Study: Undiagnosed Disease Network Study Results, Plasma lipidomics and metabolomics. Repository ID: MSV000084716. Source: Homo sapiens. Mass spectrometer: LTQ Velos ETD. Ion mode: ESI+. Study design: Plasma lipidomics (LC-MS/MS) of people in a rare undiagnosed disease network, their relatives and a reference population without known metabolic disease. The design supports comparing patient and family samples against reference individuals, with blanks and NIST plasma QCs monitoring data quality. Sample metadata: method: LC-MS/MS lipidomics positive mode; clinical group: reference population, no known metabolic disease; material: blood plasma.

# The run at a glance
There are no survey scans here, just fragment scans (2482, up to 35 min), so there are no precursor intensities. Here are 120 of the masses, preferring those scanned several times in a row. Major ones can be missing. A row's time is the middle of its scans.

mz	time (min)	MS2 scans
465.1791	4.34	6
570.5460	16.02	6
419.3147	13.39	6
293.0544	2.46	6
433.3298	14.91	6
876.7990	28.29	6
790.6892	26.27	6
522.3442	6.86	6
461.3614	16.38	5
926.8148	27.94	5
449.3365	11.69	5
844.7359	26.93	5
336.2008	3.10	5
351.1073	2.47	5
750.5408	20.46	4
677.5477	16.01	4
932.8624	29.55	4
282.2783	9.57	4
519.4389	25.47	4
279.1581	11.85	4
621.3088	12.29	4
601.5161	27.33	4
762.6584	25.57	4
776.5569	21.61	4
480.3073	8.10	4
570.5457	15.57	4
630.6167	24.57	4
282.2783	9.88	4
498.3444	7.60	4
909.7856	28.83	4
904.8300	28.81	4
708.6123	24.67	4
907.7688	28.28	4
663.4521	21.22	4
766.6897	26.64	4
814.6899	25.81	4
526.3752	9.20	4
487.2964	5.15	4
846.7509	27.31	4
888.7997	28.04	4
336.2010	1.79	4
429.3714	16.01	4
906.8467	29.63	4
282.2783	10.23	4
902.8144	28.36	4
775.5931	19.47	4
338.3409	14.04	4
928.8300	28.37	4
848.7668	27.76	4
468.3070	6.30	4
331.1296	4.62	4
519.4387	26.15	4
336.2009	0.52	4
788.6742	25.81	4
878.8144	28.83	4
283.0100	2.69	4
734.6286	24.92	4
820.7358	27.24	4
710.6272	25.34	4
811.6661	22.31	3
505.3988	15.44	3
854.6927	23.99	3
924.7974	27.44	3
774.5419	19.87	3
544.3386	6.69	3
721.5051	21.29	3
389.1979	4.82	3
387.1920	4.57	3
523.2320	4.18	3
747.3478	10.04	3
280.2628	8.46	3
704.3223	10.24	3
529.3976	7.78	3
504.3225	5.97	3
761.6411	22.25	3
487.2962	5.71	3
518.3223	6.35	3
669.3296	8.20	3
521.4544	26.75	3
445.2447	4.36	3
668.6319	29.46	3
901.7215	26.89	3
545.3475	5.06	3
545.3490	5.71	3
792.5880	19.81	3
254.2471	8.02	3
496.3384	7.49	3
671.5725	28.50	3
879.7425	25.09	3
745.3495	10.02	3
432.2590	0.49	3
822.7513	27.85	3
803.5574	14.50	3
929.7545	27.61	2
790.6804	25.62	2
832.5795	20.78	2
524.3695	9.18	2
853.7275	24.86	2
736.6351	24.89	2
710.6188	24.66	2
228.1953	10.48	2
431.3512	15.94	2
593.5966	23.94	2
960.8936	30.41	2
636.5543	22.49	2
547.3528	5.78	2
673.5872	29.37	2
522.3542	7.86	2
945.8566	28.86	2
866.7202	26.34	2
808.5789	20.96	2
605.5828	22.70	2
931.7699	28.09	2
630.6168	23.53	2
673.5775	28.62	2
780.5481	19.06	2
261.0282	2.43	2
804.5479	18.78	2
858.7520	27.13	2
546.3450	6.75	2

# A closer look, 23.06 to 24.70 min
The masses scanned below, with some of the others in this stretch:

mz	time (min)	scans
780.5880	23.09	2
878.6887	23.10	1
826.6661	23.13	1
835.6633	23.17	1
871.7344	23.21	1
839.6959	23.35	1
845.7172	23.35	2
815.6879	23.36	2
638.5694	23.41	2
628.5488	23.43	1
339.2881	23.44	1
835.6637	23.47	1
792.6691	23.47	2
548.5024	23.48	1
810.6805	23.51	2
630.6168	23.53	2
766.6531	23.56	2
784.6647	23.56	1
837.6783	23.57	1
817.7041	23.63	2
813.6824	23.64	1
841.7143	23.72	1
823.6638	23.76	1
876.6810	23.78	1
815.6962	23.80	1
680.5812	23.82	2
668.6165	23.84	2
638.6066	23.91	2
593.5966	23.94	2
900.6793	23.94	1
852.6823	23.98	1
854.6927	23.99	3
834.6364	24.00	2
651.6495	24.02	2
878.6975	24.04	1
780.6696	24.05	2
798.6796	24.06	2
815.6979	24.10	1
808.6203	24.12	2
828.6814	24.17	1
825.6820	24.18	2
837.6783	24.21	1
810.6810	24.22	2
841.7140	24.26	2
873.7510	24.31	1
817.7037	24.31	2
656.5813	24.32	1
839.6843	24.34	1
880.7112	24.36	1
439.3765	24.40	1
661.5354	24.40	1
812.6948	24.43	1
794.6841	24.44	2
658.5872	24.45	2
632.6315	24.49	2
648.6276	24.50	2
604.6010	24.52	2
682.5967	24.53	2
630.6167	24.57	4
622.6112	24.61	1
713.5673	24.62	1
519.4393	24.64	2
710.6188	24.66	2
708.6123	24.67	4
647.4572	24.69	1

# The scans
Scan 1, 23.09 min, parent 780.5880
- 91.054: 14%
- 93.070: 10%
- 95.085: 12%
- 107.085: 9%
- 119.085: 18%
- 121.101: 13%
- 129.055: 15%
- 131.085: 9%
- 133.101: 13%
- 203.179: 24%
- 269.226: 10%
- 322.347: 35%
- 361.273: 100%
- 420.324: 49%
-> Composition C45H83NO7P+; not identified further. (p = 1.00).
Assigned peaks: 91.054: C7H7+; 93.070: C7H9+; 95.085: C7H11+; 107.085: C8H11+; 119.085: C9H11+; 121.101: C9H13+; 129.055: C6H9O3+; 131.085: C10H11+; 133.101: C10H13+; 203.179: C15H23+; 269.226: C20H29+; 322.347: C22H44N+; 361.273: C23H37O3+; 420.324: C22H47NO4P+

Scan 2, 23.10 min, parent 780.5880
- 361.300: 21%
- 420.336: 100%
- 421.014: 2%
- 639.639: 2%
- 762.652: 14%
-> Likely the lipid PE 40:3 (C45H84NO8P, [M+H-H2O]+). This scan alone may not settle the call. (p = 0.76)

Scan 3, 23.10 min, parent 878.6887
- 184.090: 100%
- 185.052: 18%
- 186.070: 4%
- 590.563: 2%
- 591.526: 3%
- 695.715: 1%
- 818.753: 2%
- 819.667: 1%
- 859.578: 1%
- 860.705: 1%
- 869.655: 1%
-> Tentative composition C52H95NO7P+. What was isolated is the M+2 isotope of that ion.

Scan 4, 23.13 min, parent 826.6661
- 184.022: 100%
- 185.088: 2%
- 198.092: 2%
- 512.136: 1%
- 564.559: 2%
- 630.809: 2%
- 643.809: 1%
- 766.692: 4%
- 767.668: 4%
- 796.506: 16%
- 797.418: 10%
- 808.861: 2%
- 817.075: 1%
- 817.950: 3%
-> Tentative composition C48H93NO7P+. This scan alone may not settle the call.

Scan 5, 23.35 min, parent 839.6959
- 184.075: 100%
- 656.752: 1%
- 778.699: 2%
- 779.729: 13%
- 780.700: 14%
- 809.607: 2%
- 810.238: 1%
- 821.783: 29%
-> Ion C49H96N2O6P+, likely [M+H]+ of C49H95N2O6P; structure open. (p = 0.84). Likely class: Sphingolipids. This scan alone may not settle the call.
Assigned peaks: 184.075: C12H10NO+; 780.700: C48H95NO4P+ loss of CHNO2

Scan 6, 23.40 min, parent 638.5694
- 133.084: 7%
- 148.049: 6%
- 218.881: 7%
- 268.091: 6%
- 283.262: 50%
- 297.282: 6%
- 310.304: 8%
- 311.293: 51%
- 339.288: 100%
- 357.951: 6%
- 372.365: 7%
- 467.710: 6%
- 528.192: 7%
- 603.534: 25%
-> DG 18:1_18:1, C39H72O5, [M+NH4]+; diacylglycerol by its class-specific fragments. Double-bond positions are not determined.
Assigned peaks: 283.262: C18H35O2+; 311.293: C20H39O2+; 339.288: C21H39O3+; 603.534: C39H71O4+ loss of H2O + NH3

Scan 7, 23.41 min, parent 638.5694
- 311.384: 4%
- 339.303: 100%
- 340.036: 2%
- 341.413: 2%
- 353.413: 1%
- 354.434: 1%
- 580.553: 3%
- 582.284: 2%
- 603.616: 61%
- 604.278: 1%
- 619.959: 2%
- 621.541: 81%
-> Tentative composition C39H76NO5+.

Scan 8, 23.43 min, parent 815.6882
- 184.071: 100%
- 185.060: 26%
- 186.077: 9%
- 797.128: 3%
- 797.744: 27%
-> Tentative composition C47H94N2O6P+. What was isolated is the M+2 isotope of that ion.

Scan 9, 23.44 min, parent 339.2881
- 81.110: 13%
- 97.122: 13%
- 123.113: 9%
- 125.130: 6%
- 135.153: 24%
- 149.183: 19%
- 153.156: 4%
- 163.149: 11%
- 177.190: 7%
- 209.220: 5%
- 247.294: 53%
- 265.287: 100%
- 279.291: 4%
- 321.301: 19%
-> Tentative composition C21H39O3+. This scan alone may not settle the call.

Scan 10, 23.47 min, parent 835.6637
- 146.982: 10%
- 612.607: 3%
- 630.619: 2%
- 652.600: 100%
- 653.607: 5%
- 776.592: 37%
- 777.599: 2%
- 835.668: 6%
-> [M+Na]+ of SM 42:2;O2, C47H93N2O6P. (p = 0.94).
Assigned peaks: 146.982: C2H5NaO4P+; 776.592: C44H84NNaO6P+ loss of C3H9N; 835.668: precursor

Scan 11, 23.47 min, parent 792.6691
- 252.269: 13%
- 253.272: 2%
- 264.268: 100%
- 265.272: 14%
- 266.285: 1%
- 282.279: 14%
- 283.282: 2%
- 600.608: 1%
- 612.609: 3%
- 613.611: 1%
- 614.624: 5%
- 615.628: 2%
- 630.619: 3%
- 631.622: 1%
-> Tentatively the lipid HexCer 42:2;O2 (C48H91NO8, [M+H-H2O]+). (p = 0.70).
Assigned peaks: 252.269: C17H34N+; 264.268: C18H34N+; 282.279: C18H36NO+; 614.624: C42H80NO+ loss of C6H10O6

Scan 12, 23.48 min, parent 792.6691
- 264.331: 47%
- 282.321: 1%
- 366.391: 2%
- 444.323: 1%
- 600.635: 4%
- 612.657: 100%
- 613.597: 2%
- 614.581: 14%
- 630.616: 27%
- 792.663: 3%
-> Tentatively the lipid HexCer 42:2;O2 (C48H91NO8, [M+H-H2O]+). This scan alone may not settle the call. (p = 0.65).
Assigned peaks: 630.616: C42H80NO2+ loss of C6H10O5; 792.663: precursor

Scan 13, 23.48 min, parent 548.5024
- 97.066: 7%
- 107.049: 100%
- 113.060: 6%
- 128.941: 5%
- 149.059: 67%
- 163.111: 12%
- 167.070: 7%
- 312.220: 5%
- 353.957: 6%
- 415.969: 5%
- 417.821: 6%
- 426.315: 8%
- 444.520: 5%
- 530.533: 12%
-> [M+NH4]+ of C35H62O3; probably Irganox 1076, CCCCCCCCCCCCCCCCCCOC(=O)CCc1cc(C(C)(C)C)c(O)c(C(C)(C)C)c1 or a near isomer. (p = 0.77). Likely class: Fatty Acyls.
Candidates for C35H62O3 [M+NH4]+, with the chance of each: Irganox 1076, CCCCCCCCCCCCCCCCCCOC(=O)CCc1cc(C(C)(C)C)c(O)c(C(C)(C)C)c1 (39%); docosyl 3-(3-tert-butyl-4-hydroxyphenyl)propanoate, CCCCCCCCCCCCCCCCCCCCCCOC(=O)CCc1ccc(O)c(C(C)(C)C)c1 (13%); hexacosyl 3-(4-hydroxyphenyl)propanoate, CCCCCCCCCCCCCCCCCCCCCCCCCCOC(=O)CCc1ccc(O)cc1 (7%); CCCCCCCCCCCCCCC(CCC)OC(=O)CCc1cc(C(C)(C)C)c(O)c(C(C)(C)C)c1 (4%); CCCCCCCCCCCC(CCCCCC)OC(=O)CCc1cc(C(C)(C)C)c(O)c(C(C)(C)C)c1 (4%); not listed (33%)
Assigned peaks: 107.049: C7H7O+; 113.060: C6H9O2+; 149.059: C9H9O2+; 163.111: C11H15O+; 167.070: C9H11O3+

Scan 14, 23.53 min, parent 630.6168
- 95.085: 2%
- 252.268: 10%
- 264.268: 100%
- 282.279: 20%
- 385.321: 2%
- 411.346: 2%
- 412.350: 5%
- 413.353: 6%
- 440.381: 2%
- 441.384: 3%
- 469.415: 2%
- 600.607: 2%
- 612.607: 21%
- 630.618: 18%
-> Composition C42H80NO2+; not identified further. (p = 1.00).
Assigned peaks: 252.268: C17H34N+; 264.268: C18H34N+; 282.279: C18H36NO+; 612.607: C42H78NO+ loss of H2O; 630.618: precursor

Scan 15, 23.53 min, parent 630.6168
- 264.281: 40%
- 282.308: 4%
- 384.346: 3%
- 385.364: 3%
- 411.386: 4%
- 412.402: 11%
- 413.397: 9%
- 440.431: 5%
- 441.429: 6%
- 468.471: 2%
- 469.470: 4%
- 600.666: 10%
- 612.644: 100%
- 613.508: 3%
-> Tentative composition C42H80NO2+. This scan alone may not settle the call. Some main peaks are unassigned, so the spectrum may be mixed.

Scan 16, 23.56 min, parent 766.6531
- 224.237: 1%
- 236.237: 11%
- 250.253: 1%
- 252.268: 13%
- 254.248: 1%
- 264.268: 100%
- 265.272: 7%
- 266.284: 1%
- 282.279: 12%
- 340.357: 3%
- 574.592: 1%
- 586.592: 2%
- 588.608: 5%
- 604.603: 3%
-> Ion C46H88NO7+, likely [M+H-H2O]+ of C46H89NO8; structure open. (p = 0.99).
Assigned peaks: 236.237: C16H30N+; 252.268: C17H34N+; 264.268: C18H34N+; 282.279: C18H36NO+; 588.608: C40H78NO+ loss of C6H10O6

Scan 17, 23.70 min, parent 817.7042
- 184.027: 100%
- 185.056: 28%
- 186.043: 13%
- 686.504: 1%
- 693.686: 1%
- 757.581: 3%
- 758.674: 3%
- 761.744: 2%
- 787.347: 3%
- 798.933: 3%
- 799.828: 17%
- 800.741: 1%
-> Tentative composition C47H96N2O6P+. What was isolated is the M+2 isotope of that ion.

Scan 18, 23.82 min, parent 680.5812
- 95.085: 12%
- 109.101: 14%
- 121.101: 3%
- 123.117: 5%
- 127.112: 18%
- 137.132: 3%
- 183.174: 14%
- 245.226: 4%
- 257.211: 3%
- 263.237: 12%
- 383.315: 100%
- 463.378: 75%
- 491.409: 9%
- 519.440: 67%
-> triacylglycerol; TG 38:2; C41H74O6; [M+NH4]+.
Assigned peaks: 95.085: C7H11+; 109.101: C8H13+; 123.117: C9H15+; 127.112: C8H15O+; 183.174: C12H23O+; 263.237: C18H31O+; 383.315: C23H43O4+; 463.378: C29H51O4+; 491.409: C31H55O4+ loss of C10H23NO2; 519.440: C33H59O4+ loss of C8H19NO2

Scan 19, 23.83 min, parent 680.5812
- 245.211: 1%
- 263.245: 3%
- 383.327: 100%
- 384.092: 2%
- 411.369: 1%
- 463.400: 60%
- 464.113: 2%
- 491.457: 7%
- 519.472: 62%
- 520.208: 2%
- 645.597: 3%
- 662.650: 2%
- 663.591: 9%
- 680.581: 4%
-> Composition C41H78NO6+; not identified further. This scan alone may not settle the call.

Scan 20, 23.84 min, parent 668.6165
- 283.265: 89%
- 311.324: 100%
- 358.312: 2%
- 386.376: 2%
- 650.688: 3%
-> Tentative composition C41H82NO5+. This scan alone may not settle the call.

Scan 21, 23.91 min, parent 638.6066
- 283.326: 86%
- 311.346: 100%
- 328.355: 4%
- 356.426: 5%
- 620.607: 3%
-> Tentative composition C40H80NO4+. Some main peaks are unassigned, so the spectrum may be mixed.

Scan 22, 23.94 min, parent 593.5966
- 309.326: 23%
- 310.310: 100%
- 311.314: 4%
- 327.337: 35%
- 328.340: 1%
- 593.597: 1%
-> [M+H]+ of C38H76N2O2; probably CCCCCCCCCCCCCCCCCC(=O)NCCNC(=O)CCCCCCCCCCCCCCCCC or a near isomer. (p = 0.75).
Assigned peaks: 309.326: C20H41N2+; 310.310: C20H40NO+; 327.337: C20H43N2O+; 593.597: precursor

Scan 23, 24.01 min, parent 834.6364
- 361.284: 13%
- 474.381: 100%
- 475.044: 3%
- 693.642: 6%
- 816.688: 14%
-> Composition C49H89NO7P+; not identified further. This scan alone may not settle the call. (p = 0.91)

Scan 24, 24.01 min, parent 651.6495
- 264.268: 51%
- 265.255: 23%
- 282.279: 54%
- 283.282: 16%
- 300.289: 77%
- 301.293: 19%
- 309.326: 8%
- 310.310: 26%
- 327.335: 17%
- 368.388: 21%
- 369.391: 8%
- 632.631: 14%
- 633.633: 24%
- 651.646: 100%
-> Reads as inorganic or metal-containing ion. This scan alone may not settle the call. (p = 0.78)

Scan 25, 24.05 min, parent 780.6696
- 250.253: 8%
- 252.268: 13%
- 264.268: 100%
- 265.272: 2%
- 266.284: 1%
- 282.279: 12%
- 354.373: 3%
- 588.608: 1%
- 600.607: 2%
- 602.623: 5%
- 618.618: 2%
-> Ion C47H90NO7+, likely [M+H-H2O]+ of C47H91NO8; structure open. (p = 0.99). Likely class: Sphingolipids.
Assigned peaks: 250.253: C17H32N+; 252.268: C17H34N+; 264.268: C18H34N+; 282.279: C18H36NO+; 602.623: C41H80NO+ loss of C6H10O6

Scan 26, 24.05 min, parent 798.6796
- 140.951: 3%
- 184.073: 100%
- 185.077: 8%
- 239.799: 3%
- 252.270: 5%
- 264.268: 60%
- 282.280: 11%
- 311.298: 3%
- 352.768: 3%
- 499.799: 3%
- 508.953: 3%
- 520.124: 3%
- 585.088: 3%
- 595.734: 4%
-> The fragments point to hexosylceramide: HexCer 18:1;O2/23:0, C47H91NO8, [M+H]+.
Assigned peaks: 264.268: C18H34N+; 282.280: C18H36NO+

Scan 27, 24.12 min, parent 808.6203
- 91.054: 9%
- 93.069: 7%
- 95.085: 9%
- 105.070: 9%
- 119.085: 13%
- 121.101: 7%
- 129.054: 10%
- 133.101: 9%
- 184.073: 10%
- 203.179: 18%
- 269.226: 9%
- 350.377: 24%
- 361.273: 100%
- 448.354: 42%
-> Composition C47H87NO7P+; not identified further. (p = 0.99). Likely class: Glycerophospholipids.
Assigned peaks: 91.054: C7H7+; 93.069: C7H9+; 95.085: C7H11+; 105.070: C8H9+; 119.085: C9H11+; 121.101: C9H13+; 129.054: C6H9O3+; 133.101: C10H13+; 184.073: C5H15NO4P+; 203.179: C15H23+; 269.226: C20H29+; 350.377: C24H48N+; 361.273: C23H37O3+; 448.354: C24H51NO4P+

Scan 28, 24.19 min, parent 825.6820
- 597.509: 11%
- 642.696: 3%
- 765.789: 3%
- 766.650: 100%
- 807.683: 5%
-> Tentative composition C46H95N2NaO6P+. This ion alone may not settle the call.

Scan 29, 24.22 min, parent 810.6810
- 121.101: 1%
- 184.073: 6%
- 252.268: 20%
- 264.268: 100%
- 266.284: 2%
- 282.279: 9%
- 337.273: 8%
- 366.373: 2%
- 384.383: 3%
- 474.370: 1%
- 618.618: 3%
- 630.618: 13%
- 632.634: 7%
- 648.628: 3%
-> Lipid: HexCer 18:1;O2/24:1 (C48H91NO8, [M+H]+).
Assigned peaks: 252.268: C17H34N+; 264.268: C18H34N+; 282.279: C18H36NO+; 337.273: C21H37O3+; 630.618: C42H80NO2+ loss of C6H12O6; 632.634: C42H82NO2+ loss of C6H10O6

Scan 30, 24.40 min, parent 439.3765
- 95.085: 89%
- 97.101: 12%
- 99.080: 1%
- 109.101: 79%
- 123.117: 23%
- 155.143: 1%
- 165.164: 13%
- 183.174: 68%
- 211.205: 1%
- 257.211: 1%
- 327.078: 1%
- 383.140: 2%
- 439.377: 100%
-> Tentative composition C27H51O4+. (p = 0.80).
Assigned peaks: 95.085: C7H11+; 97.101: C7H13+; 109.101: C8H13+; 123.117: C9H15+; 165.164: C12H21+; 183.174: C12H23O+; 439.377: precursor

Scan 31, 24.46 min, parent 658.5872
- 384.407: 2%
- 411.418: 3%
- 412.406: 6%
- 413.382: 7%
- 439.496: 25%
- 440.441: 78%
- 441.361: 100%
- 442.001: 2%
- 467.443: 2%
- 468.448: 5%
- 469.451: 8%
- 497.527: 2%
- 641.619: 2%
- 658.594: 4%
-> Tentative composition C39H78NO6+. What was isolated is the M+2 isotope of that ion.

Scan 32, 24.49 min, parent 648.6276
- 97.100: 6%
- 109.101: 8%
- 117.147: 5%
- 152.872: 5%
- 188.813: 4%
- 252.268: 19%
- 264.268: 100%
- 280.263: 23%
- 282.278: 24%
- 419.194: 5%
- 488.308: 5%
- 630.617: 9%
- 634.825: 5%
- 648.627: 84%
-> Fragments are those of a ceramide. Mass fits Cer 18:1;O2/24:1, C42H81NO3, as [M+H]+.
Assigned peaks: 97.100: C7H13+; 109.101: C8H13+; 252.268: C17H34N+; 264.268: C18H34N+; 280.263: C18H34NO+; 282.278: C18H36NO+; 630.617: C42H80NO2+ loss of H2O; 648.627: precursor

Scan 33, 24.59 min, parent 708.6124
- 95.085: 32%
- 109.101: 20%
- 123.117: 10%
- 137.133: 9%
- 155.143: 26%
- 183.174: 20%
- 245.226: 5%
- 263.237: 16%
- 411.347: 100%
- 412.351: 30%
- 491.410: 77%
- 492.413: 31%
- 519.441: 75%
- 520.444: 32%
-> triacylglycerol; TG 40:2; C43H78O6; [M+NH4]+. Only the total of carbons and double bonds is known.
Assigned peaks: 95.085: C7H11+; 109.101: C8H13+; 123.117: C9H15+; 137.133: C10H17+; 155.143: C10H19O+; 183.174: C12H23O+; 245.226: C18H29+; 263.237: C18H31O+; 411.347: C25H47O4+; 491.410: C31H55O4+; 519.441: C33H59O4+ loss of C10H23NO2

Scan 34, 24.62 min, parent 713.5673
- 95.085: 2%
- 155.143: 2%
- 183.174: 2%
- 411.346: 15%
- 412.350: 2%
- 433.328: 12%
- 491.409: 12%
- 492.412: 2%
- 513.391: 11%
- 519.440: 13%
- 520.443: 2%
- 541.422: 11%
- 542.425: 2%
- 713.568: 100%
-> Elutes with scan 33, and together they fit one molecule, C43H78O6, as [M+NH4]+ there and [M+Na]+ here. The ion is then C43H78NaO6+.
Assigned peaks: 95.085: C7H11+; 155.143: C10H19O+; 183.174: C12H23O+; 411.346: C25H47O4+; 433.328: C25H46NaO4+; 491.409: C31H55O4+; 513.391: C31H54NaO4+; 519.440: C33H59O4+ loss of C10H19NaO2; 541.422: C33H58NaO4+ loss of C10H20O2; 713.568: precursor

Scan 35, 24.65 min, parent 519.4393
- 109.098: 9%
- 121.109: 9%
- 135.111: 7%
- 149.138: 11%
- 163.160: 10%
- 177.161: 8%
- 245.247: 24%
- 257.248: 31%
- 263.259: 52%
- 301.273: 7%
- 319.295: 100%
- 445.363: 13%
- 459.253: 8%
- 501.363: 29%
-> Composition C33H59O4+; not identified further. This scan alone may not settle the call.

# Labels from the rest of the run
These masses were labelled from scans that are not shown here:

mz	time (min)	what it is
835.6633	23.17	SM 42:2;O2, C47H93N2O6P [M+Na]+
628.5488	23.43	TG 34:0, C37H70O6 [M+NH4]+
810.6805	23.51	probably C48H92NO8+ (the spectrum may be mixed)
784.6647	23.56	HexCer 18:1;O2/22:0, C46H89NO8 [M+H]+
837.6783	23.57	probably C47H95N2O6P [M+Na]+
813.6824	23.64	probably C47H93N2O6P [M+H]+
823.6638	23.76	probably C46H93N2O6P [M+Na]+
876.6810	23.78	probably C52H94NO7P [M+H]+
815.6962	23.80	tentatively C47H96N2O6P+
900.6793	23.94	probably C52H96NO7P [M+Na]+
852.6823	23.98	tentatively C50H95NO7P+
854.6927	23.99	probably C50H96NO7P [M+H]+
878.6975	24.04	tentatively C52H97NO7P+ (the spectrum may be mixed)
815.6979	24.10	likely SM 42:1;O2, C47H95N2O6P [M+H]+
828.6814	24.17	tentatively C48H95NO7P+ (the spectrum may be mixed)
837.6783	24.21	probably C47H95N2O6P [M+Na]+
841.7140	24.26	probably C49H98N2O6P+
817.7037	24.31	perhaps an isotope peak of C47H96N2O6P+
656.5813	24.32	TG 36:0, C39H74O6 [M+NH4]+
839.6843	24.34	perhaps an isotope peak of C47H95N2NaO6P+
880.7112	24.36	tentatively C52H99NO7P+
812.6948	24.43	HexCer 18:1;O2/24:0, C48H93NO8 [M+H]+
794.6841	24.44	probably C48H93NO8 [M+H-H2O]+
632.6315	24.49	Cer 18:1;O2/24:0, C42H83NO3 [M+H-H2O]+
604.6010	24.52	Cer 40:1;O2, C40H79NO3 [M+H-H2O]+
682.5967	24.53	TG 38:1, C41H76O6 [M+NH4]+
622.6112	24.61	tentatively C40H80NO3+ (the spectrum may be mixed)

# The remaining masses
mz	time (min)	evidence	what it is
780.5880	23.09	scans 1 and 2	likely PE 40:3, C45H84NO8P [M+H-H2O]+
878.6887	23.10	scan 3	perhaps an isotope peak of C52H95NO7P+
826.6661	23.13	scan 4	tentatively C48H93NO7P+
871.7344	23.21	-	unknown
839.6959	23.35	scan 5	probably C49H95N2O6P [M+H]+
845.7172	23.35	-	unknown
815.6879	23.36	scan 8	perhaps an isotope peak of C47H94N2O6P+
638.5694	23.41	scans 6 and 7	DG 18:1_18:1, C39H72O5 [M+NH4]+
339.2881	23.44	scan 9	tentatively C21H39O3+
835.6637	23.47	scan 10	SM 42:2;O2, C47H93N2O6P [M+Na]+
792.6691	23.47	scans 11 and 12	tentatively HexCer 42:2;O2, C48H91NO8 [M+H-H2O]+
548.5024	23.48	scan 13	likely Irganox 1076 or an isomer, C35H62O3 [M+NH4]+, usually a lab contaminant
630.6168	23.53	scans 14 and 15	C42H80NO2+
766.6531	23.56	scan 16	probably C46H89NO8 [M+H-H2O]+
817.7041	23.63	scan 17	perhaps an isotope peak of C47H96N2O6P+
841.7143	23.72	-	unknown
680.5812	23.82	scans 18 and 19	TG 38:2, C41H74O6 [M+NH4]+
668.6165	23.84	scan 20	tentatively C41H82NO5+
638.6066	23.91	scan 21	tentatively C40H80NO4+ (the spectrum may be mixed)
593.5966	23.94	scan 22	likely CCCCCCCCCCCCCCCCCC(=O)NCCNC(=O)CCCCCCCCCCCCCCCCC or an isomer, C38H76N2O2 [M+H]+, usually a lab contaminant
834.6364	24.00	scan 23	probably C49H89NO7P+
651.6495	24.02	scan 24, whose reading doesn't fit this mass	unknown
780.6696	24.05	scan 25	probably C47H91NO8 [M+H-H2O]+
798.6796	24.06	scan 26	HexCer 18:1;O2/23:0, C47H91NO8 [M+H]+
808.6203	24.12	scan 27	C47H87NO7P+
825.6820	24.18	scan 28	tentatively C46H95N2NaO6P+
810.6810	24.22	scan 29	HexCer 18:1;O2/24:1, C48H91NO8 [M+H]+
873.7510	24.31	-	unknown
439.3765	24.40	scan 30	tentatively C27H51O4+
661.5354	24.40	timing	probably [M+Na]+ of the molecule that gives 656.5813 (TG 36:0)
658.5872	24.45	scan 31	perhaps an isotope peak of C39H78NO6+
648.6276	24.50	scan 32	Cer 18:1;O2/24:1, C42H81NO3 [M+H]+
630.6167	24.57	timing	probably [M+H-H2O]+ of the molecule that gives 648.6276 (Cer 18:1;O2/24:1)
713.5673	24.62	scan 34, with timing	probably [M+Na]+ of the molecule that gives 708.6123 (TG 40:2)
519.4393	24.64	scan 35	probably C33H59O4+
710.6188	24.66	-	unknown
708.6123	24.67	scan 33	TG 40:2, C43H78O6 [M+NH4]+
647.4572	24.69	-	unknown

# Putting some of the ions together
- At 24.32 min, 2 masses probably come from one molecule, TG 36:0 (C39H74O6): 656.5813 [M+NH4]+ and 661.5354 [M+Na]+.
- At 24.50 min, 2 masses probably come from one molecule, Cer 18:1;O2/24:1 (C42H81NO3): 648.6276 [M+H]+ and 630.6167 [M+H-H2O]+.
- At 24.67 min, 2 masses probably come from one molecule, TG 40:2 (C43H78O6): 708.6123 [M+NH4]+ and 713.5673 [M+Na]+.